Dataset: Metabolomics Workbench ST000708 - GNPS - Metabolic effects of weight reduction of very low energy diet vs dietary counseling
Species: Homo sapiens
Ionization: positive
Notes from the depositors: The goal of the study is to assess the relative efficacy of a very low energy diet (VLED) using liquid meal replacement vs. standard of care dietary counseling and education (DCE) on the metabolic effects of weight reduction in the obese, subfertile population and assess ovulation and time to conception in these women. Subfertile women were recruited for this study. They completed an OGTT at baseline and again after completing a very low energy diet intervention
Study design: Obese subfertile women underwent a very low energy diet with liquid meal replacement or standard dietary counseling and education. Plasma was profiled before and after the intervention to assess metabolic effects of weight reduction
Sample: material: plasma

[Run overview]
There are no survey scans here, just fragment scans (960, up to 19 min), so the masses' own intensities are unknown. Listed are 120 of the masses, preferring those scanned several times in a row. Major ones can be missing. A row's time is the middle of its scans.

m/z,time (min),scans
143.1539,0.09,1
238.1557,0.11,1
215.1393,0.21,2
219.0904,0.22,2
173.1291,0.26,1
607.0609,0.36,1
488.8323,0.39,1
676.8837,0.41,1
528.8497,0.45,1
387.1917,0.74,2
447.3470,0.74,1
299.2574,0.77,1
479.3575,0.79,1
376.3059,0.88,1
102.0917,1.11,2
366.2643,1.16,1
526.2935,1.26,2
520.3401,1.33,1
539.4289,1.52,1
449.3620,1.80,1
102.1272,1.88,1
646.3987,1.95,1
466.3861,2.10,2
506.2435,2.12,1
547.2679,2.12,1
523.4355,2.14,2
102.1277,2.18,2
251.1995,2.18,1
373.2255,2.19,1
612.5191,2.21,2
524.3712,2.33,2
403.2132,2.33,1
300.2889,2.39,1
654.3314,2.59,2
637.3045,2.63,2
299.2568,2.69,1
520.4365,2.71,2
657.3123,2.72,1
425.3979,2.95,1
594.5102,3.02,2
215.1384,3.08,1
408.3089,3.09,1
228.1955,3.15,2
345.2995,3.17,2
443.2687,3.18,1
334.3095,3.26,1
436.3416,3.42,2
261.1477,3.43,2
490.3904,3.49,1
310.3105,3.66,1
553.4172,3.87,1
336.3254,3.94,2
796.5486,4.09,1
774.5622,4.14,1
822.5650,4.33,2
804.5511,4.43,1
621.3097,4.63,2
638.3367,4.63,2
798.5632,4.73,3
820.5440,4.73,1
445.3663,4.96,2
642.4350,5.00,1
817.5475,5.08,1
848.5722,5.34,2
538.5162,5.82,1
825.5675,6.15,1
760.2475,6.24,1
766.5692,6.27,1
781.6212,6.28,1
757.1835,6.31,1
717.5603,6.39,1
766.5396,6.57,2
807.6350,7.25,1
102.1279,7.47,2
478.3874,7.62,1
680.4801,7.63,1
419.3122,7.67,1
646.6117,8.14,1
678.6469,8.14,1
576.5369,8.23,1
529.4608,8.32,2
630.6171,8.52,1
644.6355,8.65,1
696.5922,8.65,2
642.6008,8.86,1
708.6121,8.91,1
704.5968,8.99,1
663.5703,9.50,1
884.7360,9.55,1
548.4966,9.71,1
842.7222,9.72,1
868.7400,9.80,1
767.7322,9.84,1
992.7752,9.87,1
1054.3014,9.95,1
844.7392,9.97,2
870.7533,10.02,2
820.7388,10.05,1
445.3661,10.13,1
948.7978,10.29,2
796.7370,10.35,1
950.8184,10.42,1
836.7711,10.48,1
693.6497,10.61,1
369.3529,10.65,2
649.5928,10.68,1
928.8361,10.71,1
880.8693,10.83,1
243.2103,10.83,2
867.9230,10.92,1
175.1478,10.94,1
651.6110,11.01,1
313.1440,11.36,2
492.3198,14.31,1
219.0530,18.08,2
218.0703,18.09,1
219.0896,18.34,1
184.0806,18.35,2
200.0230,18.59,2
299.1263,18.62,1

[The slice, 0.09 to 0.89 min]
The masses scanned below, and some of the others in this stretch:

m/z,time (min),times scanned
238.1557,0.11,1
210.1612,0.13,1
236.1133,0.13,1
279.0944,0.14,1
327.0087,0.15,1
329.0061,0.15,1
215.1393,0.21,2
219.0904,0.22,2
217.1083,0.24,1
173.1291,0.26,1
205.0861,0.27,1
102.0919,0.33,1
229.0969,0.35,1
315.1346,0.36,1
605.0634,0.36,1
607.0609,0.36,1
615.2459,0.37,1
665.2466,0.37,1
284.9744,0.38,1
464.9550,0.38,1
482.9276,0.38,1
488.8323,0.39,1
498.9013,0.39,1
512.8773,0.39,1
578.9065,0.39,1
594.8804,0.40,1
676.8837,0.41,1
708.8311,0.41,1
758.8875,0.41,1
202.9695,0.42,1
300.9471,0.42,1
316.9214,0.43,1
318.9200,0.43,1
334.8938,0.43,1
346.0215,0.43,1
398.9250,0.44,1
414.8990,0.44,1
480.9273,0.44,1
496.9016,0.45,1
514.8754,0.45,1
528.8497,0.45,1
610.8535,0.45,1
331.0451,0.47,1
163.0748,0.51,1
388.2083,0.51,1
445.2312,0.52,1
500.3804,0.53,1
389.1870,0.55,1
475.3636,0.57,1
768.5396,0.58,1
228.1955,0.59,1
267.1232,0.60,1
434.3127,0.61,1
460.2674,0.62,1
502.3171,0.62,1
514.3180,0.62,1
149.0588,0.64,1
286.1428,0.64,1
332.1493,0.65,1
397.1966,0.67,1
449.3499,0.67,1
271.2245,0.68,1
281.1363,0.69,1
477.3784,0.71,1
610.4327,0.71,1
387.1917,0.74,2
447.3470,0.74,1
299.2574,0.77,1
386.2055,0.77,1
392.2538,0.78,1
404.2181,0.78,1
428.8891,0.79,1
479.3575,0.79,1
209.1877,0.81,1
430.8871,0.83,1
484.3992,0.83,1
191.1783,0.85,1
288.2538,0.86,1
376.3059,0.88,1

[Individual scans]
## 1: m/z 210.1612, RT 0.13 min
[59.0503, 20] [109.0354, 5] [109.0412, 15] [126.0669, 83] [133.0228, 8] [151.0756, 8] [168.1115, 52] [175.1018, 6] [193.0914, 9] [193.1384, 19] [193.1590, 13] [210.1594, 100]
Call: Tentative composition C11H20N3O+. The call may need more than this one scan.

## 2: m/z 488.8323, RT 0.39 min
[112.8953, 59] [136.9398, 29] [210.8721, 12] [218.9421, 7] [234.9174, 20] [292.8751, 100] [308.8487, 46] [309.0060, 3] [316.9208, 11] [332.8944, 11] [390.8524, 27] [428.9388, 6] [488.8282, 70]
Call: Likely inorganic or metal-containing ion. Confidence 0.80.

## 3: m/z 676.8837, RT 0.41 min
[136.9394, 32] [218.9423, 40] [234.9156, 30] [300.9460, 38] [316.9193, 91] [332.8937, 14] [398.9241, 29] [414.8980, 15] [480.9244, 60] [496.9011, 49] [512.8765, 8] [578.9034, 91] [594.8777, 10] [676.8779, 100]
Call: Likely inorganic or metal-containing ion. Confidence 0.80.

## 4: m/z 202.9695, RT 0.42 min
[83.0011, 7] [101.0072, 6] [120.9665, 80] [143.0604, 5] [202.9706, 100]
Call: Likely salt cluster ion: C4H6O4Na2K+. Confidence 0.97.

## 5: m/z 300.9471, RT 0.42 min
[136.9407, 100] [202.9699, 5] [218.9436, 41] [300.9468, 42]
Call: Likely inorganic or metal-containing ion. Confidence 0.80.

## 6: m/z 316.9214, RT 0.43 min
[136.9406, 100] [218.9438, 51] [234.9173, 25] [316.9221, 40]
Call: Likely salt cluster ion: C4H9O8PNaK2+. Confidence 0.97.

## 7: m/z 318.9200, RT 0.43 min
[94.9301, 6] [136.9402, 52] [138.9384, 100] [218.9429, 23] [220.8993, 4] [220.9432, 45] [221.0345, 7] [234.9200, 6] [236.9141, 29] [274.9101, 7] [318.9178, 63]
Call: Likely inorganic or metal-containing ion. Confidence 0.80.

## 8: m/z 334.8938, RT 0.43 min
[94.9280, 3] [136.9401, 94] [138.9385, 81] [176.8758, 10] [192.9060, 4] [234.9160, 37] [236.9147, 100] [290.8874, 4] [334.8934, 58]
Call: Likely inorganic or metal-containing ion. Confidence 0.80.

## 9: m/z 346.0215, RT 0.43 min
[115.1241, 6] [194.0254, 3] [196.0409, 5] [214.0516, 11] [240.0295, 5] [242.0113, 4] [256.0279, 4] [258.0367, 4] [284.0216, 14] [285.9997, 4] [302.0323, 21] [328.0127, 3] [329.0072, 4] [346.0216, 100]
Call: Likely metal adduct ion. Confidence 0.65.

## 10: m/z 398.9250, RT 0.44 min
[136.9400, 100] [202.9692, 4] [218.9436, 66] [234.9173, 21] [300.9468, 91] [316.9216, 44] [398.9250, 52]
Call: Likely inorganic or metal-containing ion. Confidence 0.80.

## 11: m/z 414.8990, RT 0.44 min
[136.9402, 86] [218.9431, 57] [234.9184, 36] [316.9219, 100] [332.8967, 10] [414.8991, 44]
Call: Likely inorganic or metal-containing ion. Confidence 0.80.

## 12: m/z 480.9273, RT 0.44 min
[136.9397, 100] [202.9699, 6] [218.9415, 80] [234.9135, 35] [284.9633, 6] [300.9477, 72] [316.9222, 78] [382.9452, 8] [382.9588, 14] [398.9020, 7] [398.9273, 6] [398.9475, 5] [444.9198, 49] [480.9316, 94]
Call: Likely inorganic or metal-containing ion. Confidence 0.80.

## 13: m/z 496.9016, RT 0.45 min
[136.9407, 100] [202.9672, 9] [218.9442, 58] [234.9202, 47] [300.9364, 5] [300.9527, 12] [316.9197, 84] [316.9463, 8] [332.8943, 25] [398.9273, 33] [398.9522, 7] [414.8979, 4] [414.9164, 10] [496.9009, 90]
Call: Likely inorganic or metal-containing ion. Confidence 0.80.

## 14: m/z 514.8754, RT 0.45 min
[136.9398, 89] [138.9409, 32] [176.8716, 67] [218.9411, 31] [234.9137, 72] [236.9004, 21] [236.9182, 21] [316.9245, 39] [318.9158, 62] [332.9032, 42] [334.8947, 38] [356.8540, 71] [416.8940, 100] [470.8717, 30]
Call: Likely inorganic or metal-containing ion. Confidence 0.80.

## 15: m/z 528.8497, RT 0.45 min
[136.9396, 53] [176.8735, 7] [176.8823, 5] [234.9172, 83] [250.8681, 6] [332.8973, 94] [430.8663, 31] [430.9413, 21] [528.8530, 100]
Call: Likely inorganic or metal-containing ion. Confidence 0.80.

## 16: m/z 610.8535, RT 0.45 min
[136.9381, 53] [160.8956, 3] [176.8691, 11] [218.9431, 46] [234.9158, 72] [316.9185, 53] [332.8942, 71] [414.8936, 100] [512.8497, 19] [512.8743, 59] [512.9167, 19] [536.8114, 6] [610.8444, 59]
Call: Likely inorganic or metal-containing ion. Confidence 0.80.

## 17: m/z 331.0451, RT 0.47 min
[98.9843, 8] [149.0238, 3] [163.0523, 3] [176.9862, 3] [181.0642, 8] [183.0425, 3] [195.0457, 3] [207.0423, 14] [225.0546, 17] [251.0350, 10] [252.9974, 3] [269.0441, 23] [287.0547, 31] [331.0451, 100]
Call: Likely calcium adduct ion: CaC10H15N2O8+. Confidence 0.79.

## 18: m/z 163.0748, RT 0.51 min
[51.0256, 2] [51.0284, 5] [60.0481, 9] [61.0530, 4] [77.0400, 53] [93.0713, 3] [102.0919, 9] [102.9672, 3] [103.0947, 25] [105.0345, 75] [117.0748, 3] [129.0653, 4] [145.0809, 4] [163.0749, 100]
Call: Tentative composition C10H11O2+. May be an in-source fragment.

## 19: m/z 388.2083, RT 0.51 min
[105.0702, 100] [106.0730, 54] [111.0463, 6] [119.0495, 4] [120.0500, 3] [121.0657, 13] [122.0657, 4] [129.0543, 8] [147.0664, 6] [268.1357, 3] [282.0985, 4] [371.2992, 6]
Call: By mass alone: 121.0657 C8H9O+, 105.0702 C8H9+. Formula: undetermined. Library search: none.

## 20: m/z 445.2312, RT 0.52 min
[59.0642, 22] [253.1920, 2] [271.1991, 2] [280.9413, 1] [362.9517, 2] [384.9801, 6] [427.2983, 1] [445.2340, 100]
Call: Tentative composition C24H33N2O6+. Another ion of the same compound would help confirm this.

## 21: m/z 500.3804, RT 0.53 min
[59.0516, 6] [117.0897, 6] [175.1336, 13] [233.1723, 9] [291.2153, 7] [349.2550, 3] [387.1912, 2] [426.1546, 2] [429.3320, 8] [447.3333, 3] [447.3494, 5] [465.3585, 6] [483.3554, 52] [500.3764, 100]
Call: Tentatively PPG (8), CC(O)COC(C)COC(C)COC(C)COC(C)COC(C)COC(C)COC(C)CO or a related isomer (C24H50O9, [M+NH4]+). Confidence 0.60. Likely class: Organooxygen compounds. A better scan would help confirm this.
Chance of each structure for C24H50O9 [M+NH4]+:
PPG (8), CC(O)COC(C)COC(C)COC(C)COC(C)COC(C)COC(C)COC(C)CO, p=23%
none of these, p=77%
Annotated peaks:
500.3764: C24H54NO9+ (precursor)
483.3554: C24H51O9+ loss of NH3
447.3333: C24H47O7+ loss of 2 H2O + NH3
175.1336: C9H19O3+
117.0897: C6H13O2+

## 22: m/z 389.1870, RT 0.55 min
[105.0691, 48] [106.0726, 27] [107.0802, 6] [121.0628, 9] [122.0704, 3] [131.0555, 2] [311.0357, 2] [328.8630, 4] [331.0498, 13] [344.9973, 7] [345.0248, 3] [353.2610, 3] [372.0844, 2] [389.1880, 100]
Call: By mass alone: 107.0802 C3H11N2O2+, 105.0691 C8H9+. Formula: undetermined. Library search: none.

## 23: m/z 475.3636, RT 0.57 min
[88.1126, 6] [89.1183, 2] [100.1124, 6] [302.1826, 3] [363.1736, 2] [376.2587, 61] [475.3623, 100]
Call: By mass alone: 100.1124 C6H14N+, 88.1126 C5H14N+. Formula: undetermined. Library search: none.

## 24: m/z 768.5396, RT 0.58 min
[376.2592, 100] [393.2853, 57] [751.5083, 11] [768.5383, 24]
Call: Tentative composition C42H70N7O6+. Another ion of the same compound would help confirm this. Confidence 0.74.
Annotated peaks:
768.5383: C42H70N7O6+ (precursor)
751.5083: C42H67N6O6+ loss of NH3
393.2853: C21H37N4O3+
376.2592: C21H34N3O3+

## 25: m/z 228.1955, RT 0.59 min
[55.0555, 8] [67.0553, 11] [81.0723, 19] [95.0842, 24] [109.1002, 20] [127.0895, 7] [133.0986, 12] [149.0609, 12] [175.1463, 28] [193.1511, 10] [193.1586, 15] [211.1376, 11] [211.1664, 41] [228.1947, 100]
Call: The ion is C13H26NO2+.

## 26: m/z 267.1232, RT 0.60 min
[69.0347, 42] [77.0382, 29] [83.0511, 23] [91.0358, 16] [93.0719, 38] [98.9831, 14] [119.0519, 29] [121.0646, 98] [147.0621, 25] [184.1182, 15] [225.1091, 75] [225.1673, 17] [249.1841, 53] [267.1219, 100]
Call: Tentative composition C14H19O5+. A better scan would help confirm this.

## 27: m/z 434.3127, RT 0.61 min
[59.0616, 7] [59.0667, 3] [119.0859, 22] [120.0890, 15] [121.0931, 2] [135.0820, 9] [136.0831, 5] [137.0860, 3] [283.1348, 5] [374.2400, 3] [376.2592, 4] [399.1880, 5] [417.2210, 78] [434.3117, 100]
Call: Tentative composition C23H40N5O3+. Another ion of the same compound would help confirm this.

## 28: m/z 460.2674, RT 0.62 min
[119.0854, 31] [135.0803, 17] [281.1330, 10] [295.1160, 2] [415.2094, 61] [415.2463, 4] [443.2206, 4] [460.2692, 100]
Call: Tentative composition C26H38NO6+. Confidence 0.59.
Annotated peaks:
460.2692: C26H38NO6+ (precursor)
415.2463: C25H35O5+ loss of CH3NO
415.2094: C24H31O6+ loss of C2H7N
135.0803: C9H11O+
119.0854: C9H11+

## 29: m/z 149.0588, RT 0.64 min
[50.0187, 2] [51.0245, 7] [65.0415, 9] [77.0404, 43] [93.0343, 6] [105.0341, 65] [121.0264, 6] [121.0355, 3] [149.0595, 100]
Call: Tentative composition C9H9O2+. May be an in-source fragment. Confidence 0.69.
Annotated peaks:
149.0595: C9H9O2+ (precursor)
105.0341: C7H5O+ loss of C2H4O
93.0343: C6H5O+ loss of C3H4O

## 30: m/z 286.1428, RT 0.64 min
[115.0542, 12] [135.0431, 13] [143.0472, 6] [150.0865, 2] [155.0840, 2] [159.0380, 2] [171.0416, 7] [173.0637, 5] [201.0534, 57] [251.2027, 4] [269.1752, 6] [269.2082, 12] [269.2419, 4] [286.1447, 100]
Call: By mass alone: 115.0542 C9H7+. Formula: undetermined. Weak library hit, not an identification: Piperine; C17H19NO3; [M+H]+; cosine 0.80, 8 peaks.

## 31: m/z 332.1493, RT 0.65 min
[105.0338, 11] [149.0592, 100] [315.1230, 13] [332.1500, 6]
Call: [M+NH4]+ of C18H18O5, probably Diethylene glycol dibenzoate, O=C(OCCOCCOC(=O)c1ccccc1)c1ccccc1. Confidence 0.87. Likely class: Benzene and substituted derivatives.
Chance of each structure for C18H18O5 [M+NH4]+:
Diethylene glycol dibenzoate, O=C(OCCOCCOC(=O)c1ccccc1)c1ccccc1, p=87%
none of these, p=13%
Annotated peaks:
332.1500: C18H22NO5+ (precursor)
315.1230: C18H19O5+ loss of NH3
149.0592: C9H9O2+ loss of C9H13NO3
105.0338: C7H5O+ benzoyl

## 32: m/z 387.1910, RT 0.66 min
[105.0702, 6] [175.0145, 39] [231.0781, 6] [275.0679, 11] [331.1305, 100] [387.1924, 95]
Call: Tentative composition C21H27N2O5+. A better scan would help confirm this. Confidence 0.75.
Annotated peaks:
387.1924: C21H27N2O5+ (precursor)
331.1305: C17H19N2O5+ loss of C4H8
105.0702: C8H9+

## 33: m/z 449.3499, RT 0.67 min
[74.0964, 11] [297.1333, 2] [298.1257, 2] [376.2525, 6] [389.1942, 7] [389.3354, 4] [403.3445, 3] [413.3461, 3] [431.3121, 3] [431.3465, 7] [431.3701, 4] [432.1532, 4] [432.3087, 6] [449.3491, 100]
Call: Precursor loses CH2O2 to 403.3445. By mass alone: 74.0964 C4H12N+. Formula: undetermined. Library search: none.

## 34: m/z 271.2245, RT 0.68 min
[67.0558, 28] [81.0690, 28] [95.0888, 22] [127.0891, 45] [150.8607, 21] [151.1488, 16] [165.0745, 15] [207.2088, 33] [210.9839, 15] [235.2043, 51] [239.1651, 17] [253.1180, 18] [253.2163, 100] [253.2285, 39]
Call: Precursor loses 2 H2O to 235.2043, CH2O2 + H2O to 207.2088. Formula: undetermined. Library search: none.

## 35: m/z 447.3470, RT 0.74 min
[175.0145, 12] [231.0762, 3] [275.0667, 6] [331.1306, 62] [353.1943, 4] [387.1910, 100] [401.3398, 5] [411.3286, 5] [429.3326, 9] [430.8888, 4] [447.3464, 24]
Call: Tentative composition C28H47O4+. A better scan would help confirm this. Much of the strong signal is not assigned to this ion.

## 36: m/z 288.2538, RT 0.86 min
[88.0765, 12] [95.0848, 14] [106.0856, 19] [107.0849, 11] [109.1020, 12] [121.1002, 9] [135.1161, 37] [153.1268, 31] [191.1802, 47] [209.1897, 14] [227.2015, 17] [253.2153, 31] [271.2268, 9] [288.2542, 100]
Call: The ion is C16H34NO3+. Confidence 0.95.
Annotated peaks:
288.2542: C16H34NO3+ (precursor)
271.2268: C16H31O3+ loss of NH3
253.2153: C16H29O2+ loss of H2O + NH3
227.2015: C14H27O2+ loss of C2H7NO
209.1897: C14H25O+
191.1802: C14H23+
153.1268: C10H17O+
135.1161: C10H15+
121.1002: C9H13+
109.1020: C8H13+
107.0849: C8H11+
95.0848: C7H11+

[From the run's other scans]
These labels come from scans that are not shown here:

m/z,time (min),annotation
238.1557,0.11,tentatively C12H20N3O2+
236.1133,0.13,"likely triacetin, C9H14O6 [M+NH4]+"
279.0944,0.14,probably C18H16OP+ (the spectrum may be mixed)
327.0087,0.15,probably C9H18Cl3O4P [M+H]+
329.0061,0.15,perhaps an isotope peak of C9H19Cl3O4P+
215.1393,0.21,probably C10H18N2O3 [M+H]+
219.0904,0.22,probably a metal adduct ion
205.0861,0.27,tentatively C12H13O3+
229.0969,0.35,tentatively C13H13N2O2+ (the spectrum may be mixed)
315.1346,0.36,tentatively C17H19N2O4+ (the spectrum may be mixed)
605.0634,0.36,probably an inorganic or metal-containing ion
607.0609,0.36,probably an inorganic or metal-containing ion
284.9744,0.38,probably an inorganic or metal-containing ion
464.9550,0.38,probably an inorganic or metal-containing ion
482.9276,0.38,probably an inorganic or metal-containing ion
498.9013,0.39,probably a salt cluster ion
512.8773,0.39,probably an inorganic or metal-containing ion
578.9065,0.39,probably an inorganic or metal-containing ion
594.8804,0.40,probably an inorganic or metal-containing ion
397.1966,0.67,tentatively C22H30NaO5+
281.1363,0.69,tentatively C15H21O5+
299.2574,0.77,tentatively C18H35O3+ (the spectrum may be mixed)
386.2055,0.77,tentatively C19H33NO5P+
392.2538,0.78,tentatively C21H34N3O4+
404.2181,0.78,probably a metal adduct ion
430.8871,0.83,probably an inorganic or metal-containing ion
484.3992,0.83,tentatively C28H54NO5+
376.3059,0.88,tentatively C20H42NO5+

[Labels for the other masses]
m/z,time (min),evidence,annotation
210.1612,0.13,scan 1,tentatively C11H20N3O+
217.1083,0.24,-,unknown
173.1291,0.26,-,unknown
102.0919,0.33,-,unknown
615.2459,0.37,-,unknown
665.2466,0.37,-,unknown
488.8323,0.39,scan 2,probably an inorganic or metal-containing ion
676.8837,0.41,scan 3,probably an inorganic or metal-containing ion
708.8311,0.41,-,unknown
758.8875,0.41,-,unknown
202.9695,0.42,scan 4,probably a salt cluster ion
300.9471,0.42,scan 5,probably an inorganic or metal-containing ion
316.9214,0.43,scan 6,probably a salt cluster ion
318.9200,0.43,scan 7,probably an inorganic or metal-containing ion
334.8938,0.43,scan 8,probably an inorganic or metal-containing ion
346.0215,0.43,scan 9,probably a metal adduct ion
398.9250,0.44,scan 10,probably an inorganic or metal-containing ion
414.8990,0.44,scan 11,probably an inorganic or metal-containing ion
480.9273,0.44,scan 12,probably an inorganic or metal-containing ion
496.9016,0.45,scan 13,probably an inorganic or metal-containing ion
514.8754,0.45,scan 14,probably an inorganic or metal-containing ion
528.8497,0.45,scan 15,probably an inorganic or metal-containing ion
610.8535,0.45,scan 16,probably an inorganic or metal-containing ion
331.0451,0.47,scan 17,probably a calcium adduct ion
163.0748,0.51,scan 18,tentatively C10H11O2+
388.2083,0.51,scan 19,unknown
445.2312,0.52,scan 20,tentatively C24H33N2O6+
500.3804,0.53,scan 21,"tentatively PPG (8) or an isomer, C24H50O9 [M+NH4]+, usually a lab contaminant"
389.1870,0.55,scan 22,unknown
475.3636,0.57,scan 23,unknown
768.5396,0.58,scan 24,tentatively C42H70N7O6+
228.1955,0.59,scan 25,probably C13H26NO2+
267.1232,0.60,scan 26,tentatively C14H19O5+
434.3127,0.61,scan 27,tentatively C23H40N5O3+
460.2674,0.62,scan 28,tentatively C26H38NO6+
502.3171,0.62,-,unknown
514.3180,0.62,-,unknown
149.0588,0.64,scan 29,tentatively C9H9O2+
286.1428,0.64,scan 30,unknown
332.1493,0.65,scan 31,"likely Diethylene glycol dibenzoate, C18H18O5 [M+NH4]+, usually a lab contaminant"
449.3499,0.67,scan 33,unknown
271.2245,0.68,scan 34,unknown
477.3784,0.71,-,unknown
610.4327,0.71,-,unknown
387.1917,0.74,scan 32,tentatively C21H27N2O5+
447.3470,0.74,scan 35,tentatively C28H47O4+ (the spectrum may be mixed)
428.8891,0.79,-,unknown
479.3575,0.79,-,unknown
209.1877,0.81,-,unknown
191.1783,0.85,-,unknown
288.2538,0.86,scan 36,C16H34NO3+